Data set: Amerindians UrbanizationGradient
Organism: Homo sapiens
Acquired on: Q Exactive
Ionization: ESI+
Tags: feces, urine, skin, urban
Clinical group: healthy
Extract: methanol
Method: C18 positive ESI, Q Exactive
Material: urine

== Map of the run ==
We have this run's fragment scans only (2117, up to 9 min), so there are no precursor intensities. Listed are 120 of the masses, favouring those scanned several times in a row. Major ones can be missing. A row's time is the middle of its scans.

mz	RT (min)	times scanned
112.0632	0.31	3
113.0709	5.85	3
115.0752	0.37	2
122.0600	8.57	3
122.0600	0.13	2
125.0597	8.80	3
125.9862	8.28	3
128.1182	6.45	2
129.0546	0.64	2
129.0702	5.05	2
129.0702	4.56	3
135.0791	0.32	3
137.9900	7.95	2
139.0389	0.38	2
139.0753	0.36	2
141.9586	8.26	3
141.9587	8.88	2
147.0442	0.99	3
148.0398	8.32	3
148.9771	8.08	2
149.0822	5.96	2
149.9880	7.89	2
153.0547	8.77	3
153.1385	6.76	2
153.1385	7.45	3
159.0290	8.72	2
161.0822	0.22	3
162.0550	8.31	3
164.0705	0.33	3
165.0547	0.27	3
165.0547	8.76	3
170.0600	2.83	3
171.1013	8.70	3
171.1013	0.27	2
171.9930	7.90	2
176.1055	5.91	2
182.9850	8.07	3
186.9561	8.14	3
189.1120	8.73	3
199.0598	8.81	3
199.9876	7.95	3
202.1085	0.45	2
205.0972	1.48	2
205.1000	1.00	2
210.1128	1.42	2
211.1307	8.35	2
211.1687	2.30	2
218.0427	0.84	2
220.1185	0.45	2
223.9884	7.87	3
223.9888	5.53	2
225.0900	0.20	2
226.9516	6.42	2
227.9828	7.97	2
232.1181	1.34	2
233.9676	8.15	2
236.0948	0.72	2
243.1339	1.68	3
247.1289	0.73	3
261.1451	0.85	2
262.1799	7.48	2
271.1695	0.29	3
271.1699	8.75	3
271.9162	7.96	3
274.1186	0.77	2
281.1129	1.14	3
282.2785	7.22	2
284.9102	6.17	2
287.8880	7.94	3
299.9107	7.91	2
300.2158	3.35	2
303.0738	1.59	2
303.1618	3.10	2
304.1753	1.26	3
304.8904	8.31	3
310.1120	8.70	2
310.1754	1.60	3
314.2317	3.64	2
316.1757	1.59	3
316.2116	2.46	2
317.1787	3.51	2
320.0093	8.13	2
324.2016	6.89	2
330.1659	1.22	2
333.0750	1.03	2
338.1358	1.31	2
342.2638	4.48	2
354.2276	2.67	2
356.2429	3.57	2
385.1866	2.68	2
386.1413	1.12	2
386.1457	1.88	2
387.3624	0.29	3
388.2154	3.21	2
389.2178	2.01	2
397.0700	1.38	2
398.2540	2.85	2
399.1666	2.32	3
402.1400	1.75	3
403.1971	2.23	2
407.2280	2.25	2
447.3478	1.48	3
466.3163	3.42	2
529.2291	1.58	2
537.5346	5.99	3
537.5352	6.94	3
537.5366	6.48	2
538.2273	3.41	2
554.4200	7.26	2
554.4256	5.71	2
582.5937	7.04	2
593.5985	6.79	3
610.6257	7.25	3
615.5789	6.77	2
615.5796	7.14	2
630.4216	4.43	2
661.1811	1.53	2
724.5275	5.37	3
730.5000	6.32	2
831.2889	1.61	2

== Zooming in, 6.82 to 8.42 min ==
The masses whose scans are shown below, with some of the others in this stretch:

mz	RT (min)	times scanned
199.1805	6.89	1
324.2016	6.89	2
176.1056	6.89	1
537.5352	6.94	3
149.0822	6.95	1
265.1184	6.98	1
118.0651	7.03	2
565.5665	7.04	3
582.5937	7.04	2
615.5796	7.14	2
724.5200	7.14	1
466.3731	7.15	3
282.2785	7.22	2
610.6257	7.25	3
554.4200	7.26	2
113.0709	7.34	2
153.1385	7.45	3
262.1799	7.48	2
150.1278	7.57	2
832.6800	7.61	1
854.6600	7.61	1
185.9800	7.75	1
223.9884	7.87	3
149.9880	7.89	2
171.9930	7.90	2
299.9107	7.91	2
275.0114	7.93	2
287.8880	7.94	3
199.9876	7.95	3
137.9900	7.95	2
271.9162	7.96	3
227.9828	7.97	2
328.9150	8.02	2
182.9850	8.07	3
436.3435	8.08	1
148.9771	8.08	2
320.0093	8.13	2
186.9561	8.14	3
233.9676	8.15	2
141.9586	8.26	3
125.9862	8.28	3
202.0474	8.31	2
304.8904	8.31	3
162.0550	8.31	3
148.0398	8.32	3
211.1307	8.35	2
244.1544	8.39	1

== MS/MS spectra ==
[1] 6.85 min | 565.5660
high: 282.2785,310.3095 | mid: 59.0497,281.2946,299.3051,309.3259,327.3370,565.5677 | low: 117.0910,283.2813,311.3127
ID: [M+H]+ of C36H72N2O2; probably N-[2-(hexadecanoylamino)ethyl]octadecanamide, CCCCCCCCCCCCCCCCCC(=O)NCCNC(=O)CCCCCCCCCCCCCCC or a near isomer. (p = 0.73).
Peak formulas, by exact mass:
m/z 59.0497 C3H7O+
m/z 117.0910 C6H13O2+
m/z 281.2946 C18H37N2+
m/z 282.2785 C18H36NO+
m/z 299.3051 C18H39N2O+
m/z 309.3259 C20H41N2+
m/z 310.3095 C20H40NO+
m/z 327.3370 C20H43N2O+
m/z 565.5677 C36H73N2O2+ precursor

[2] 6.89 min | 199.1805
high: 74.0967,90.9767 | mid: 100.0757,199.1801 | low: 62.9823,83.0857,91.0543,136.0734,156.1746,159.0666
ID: Ion C11H23N2O+, likely [M+H]+ of C11H22N2O; structure open. (p = 0.73). Class: Organic carbonic acids and derivatives.
Possible structures for C11H22N2O [M+H]+ (probability):
3-cyclohexyl-1,1-diethylurea, CCN(CC)C(=O)NC1CCCCC1 37%
none of these 63%
Peak formulas, by exact mass:
m/z 74.0967 C4H12N+
m/z 83.0857 C6H11+
m/z 100.0757 C5H10NO+ loss of C6H13N
m/z 199.1801 C11H23N2O+ precursor

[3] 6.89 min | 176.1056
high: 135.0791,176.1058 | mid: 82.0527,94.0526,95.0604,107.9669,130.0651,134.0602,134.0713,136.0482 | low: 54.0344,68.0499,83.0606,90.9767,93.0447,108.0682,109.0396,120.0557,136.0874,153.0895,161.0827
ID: Small ions: 130.0651 C9H8N+.

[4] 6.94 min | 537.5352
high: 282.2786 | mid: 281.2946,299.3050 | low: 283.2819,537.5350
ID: [M+H]+ of C34H68N2O2; a weak lead is N-[2-(hexadecanoylamino)ethyl]hexadecanamide, CCCCCCCCCCCCCCCC(=O)NCCNC(=O)CCCCCCCCCCCCCCC or something close to it. (p = 0.68).
Peak formulas, by exact mass:
m/z 281.2946 C18H37N2+
m/z 282.2786 C18H36NO+
m/z 299.3050 C18H39N2O+
m/z 537.5350 C34H69N2O2+ precursor

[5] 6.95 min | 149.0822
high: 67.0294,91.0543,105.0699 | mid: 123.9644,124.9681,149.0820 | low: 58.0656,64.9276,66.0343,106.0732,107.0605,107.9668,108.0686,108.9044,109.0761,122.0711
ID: Ion C7H9N4+, likely [M+H]+ of C7H8N4; structure open.

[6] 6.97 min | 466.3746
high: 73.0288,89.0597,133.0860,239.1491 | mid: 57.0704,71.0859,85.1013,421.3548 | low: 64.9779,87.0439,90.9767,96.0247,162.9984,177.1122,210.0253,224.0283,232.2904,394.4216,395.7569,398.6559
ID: Ion C24H52NO7+, likely [M+NH4]+ of C24H48O7; structure open. (p = 0.90).
Possible structures for C24H48O7 [M+NH4]+ (probability):
CCCCCCCCCCCCCC(=O)OCCOCCOCCOCCOCCO 7%
CCCCCCCCCCCCCOCCOCCOCCOCCOCCOC=O (in silico) 7%
CCCCCCCCCCCCOCCOCCOCCOCCOCCOC(C)=O 4%
none of these 82%
Peak formulas, by exact mass:
m/z 57.0704 C4H9+
m/z 71.0859 C5H11+
m/z 73.0288 C3H5O2+
m/z 85.1013 C6H13+
m/z 87.0439 C4H7O2+
m/z 239.1491 C10H23O6+
m/z 421.3548 C23H49O6+ loss of CH3NO

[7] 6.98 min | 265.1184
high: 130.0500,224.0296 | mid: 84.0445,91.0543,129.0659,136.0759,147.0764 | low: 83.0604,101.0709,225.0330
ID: Phenylacetylglutamine, NC(=O)CCC(NC(=O)Cc1ccccc1)C(=O)O; C13H16N2O4, [M+H]+. No standard was run. (p = 1.00).
Possible structures for C13H16N2O4 [M+H]+ (probability):
Phenylacetylglutamine, NC(=O)CCC(NC(=O)Cc1ccccc1)C(=O)O 100%
none of these 0%
Peak formulas, by exact mass:
m/z 83.0604 C4H7N2+
m/z 84.0445 C4H6NO+
m/z 91.0543 C7H7+ benzyl/tropylium
m/z 129.0659 C5H9N2O2+
m/z 130.0500 C5H8NO3+
m/z 136.0759 C8H10NO+
m/z 147.0764 C5H11N2O3+

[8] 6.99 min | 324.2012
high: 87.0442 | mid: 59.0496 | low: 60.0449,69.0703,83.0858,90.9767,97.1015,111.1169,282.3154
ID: Ion C14H30NO7+, likely [M+NH4]+ of C14H26O7; structure open. (p = 0.74).
Peak formulas, by exact mass:
m/z 59.0496 C3H7O+
m/z 69.0703 C5H9+
m/z 83.0858 C6H11+
m/z 87.0442 C4H7O2+

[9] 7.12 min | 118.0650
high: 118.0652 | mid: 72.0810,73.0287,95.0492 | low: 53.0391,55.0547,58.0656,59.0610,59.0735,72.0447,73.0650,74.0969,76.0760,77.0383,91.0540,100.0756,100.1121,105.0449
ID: Composition C8H8N+; not identified further.

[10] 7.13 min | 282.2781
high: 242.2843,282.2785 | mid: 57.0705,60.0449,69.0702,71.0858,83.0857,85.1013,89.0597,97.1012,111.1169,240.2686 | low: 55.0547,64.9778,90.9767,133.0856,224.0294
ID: Best ion formula, uncertain: C18H36NO+. (p = 0.61).
Possible structures for C18H37NO2 [M+H-H2O]+ (probability):
N-[(2S,3R)-3-hydroxyhexadecan-2-yl]acetamide, CCCCCCCCCCCCCC(O)C(C)NC(C)=O 13%
N-(16-hydroxyhexadecyl)acetamide, CC(=O)NCCCCCCCCCCCCCCCCO 5%
N-(1-hydroxyhexadecan-2-yl)acetamide, CCCCCCCCCCCCCCC(CO)NC(C)=O 3%
none of these 79%
Peak formulas, by exact mass:
m/z 55.0547 C4H7+
m/z 57.0705 C4H9+
m/z 60.0449 C2H6NO+
m/z 69.0702 C5H9+
m/z 71.0858 C5H11+
m/z 83.0857 C6H11+
m/z 85.1013 C6H13+
m/z 97.1012 C7H13+
m/z 111.1169 C8H15+
m/z 240.2686 C16H34N+ loss of C2H2O
m/z 282.2785 C18H36NO+ precursor

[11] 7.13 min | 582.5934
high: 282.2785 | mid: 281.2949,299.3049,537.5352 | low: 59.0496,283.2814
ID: [M+NH4]+ of C36H72N2O2; probably N-[2-(hexadecanoylamino)ethyl]octadecanamide, CCCCCCCCCCCCCCCCCC(=O)NCCNC(=O)CCCCCCCCCCCCCCC or a near isomer. (p = 0.71).
Peak formulas, by exact mass:
m/z 59.0496 C3H7O+
m/z 281.2949 C18H37N2+
m/z 282.2785 C18H36NO+
m/z 299.3049 C18H39N2O+
m/z 537.5352 C34H69N2O2+ loss of C2H7N

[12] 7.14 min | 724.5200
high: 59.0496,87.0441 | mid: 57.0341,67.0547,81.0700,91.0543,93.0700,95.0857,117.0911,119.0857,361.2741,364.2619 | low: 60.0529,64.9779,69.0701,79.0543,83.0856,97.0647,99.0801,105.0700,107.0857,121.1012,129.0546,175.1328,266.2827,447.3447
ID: Best ion formula, uncertain: C39H76NNaO7P+. A better scan would help confirm this. (p = 0.57).
Peak formulas, by exact mass:
m/z 57.0341 C3H5O+
m/z 59.0496 C3H7O+
m/z 67.0547 C5H7+
m/z 69.0701 C5H9+
m/z 79.0543 C6H7+
m/z 81.0700 C6H9+
m/z 87.0441 C4H7O2+
m/z 91.0543 C7H7+
m/z 93.0700 C7H9+
m/z 95.0857 C7H11+
m/z 97.0647 C6H9O+
m/z 105.0700 C8H9+
m/z 107.0857 C8H11+
m/z 117.0911 C6H13O2+
m/z 119.0857 C9H11+
m/z 175.1328 C9H19O3+
m/z 361.2741 C23H37O3+

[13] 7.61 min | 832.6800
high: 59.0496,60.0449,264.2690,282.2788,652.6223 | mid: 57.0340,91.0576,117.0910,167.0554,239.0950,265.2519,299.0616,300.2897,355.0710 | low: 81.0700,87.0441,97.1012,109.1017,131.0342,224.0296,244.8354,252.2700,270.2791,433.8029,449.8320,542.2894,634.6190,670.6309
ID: Small ions: 109.1017 C8H13+, 97.1012 C7H13+, 87.0441 C4H7O2+, 81.0700 C6H9+, 60.0449 C2H6NO+, 59.0496 C3H7O+, 57.0340 C3H5O+.

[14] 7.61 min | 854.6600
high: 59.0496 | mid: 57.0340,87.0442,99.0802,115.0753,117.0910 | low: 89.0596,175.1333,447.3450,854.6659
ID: Small ions: 89.0596 C4H9O2+, 87.0442 C4H7O2+, 59.0496 C3H7O+, 57.0340 C3H5O+.

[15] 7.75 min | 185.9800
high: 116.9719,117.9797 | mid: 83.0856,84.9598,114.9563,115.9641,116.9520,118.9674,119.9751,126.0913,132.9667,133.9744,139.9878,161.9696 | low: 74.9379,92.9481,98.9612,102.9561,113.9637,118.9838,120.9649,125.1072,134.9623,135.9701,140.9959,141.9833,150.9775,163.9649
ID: Reads as inorganic or metal-containing ion. (p = 0.80)

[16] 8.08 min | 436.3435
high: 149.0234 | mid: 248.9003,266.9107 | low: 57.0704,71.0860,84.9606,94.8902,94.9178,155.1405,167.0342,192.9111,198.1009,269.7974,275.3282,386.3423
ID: [M+NH4]+ of C26H42O4; a weak lead is Diisononyl phthalate, CC(C)CCCCCCOC(=O)c1ccccc1C(=O)OCCCCCCC(C)C or something close to it. A better scan would help confirm this. (p = 0.55).
Possible structures for C26H42O4 [M+NH4]+ (probability):
Diisononyl phthalate, CC(C)CCCCCCOC(=O)c1ccccc1C(=O)OCCCCCCC(C)C 31%
Dinonyl phthalate, CCCCCCCCCOC(=O)c1ccccc1C(=O)OCCCCCCCCC 6%
Octyl decyl phthalate, CCCCCCCCCCOC(=O)c1ccccc1C(=O)OCCCCCCCC 4%
2-octadecoxycarbonylbenzoic acid, CCCCCCCCCCCCCCCCCCOC(=O)c1ccccc1C(=O)O 3%
none of these 56%
Peak formulas, by exact mass:
m/z 57.0704 C4H9+
m/z 71.0860 C5H11+
m/z 149.0234 C8H5O3+
m/z 167.0342 C8H7O4+

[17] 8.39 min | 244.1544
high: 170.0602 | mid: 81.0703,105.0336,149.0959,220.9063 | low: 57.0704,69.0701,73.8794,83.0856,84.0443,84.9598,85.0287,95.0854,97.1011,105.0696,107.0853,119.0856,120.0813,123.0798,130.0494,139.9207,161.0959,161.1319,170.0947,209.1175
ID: Best ion formula, uncertain: C12H22NO4+. Much of the strong signal is not assigned to this ion.

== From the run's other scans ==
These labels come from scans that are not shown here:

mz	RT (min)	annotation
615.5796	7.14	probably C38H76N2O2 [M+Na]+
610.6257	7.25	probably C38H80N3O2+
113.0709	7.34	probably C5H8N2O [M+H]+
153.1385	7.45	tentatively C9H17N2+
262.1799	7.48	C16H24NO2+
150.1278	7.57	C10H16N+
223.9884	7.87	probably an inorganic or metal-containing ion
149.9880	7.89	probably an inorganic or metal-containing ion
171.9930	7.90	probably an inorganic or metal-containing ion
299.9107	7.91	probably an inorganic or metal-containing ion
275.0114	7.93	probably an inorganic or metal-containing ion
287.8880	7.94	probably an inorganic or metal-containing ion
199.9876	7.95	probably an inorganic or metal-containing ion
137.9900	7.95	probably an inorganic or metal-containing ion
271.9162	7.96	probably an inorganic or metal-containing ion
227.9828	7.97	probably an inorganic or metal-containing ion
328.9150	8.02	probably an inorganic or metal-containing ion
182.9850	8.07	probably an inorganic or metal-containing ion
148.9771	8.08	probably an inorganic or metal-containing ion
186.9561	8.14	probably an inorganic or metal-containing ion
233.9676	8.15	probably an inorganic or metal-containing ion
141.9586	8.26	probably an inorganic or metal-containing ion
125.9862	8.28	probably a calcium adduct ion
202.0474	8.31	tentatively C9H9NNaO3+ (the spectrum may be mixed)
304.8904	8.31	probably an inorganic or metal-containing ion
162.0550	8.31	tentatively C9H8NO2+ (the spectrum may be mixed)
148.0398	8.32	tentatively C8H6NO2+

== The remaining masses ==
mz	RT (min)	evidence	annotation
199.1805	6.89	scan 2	probably C11H22N2O [M+H]+
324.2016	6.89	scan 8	probably C14H26O7 [M+NH4]+
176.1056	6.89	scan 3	unassigned
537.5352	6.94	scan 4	tentatively N-[2-(hexadecanoylamino)ethyl]hexadecanamide or an isomer, C34H68N2O2 [M+H]+, usually a lab contaminant
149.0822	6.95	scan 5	probably C7H8N4 [M+H]+
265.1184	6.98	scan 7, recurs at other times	Phenylacetylglutamine, C13H16N2O4 [M+H]+ (perhaps background, or a peak's tail)
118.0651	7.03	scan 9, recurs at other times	probably C8H8N+ (perhaps background, or a peak's tail)
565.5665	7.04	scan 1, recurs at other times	likely N-[2-(hexadecanoylamino)ethyl]octadecanamide or an isomer, C36H72N2O2 [M+H]+, usually a lab contaminant (perhaps background, or a peak's tail)
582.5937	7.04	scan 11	likely N-[2-(hexadecanoylamino)ethyl]octadecanamide or an isomer, C36H72N2O2 [M+NH4]+, usually a lab contaminant
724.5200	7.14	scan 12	tentatively C39H76NNaO7P+
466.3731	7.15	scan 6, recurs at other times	probably C24H48O7 [M+NH4]+ (perhaps background, or a peak's tail)
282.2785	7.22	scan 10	tentatively C18H36NO+
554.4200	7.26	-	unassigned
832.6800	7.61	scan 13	unassigned
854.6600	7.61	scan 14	unassigned
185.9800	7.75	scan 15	probably an inorganic or metal-containing ion
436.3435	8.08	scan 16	tentatively Diisononyl phthalate or an isomer, C26H42O4 [M+NH4]+, usually a lab contaminant
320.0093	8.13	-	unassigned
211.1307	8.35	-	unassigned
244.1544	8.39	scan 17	tentatively C12H22NO4+ (the spectrum may be mixed)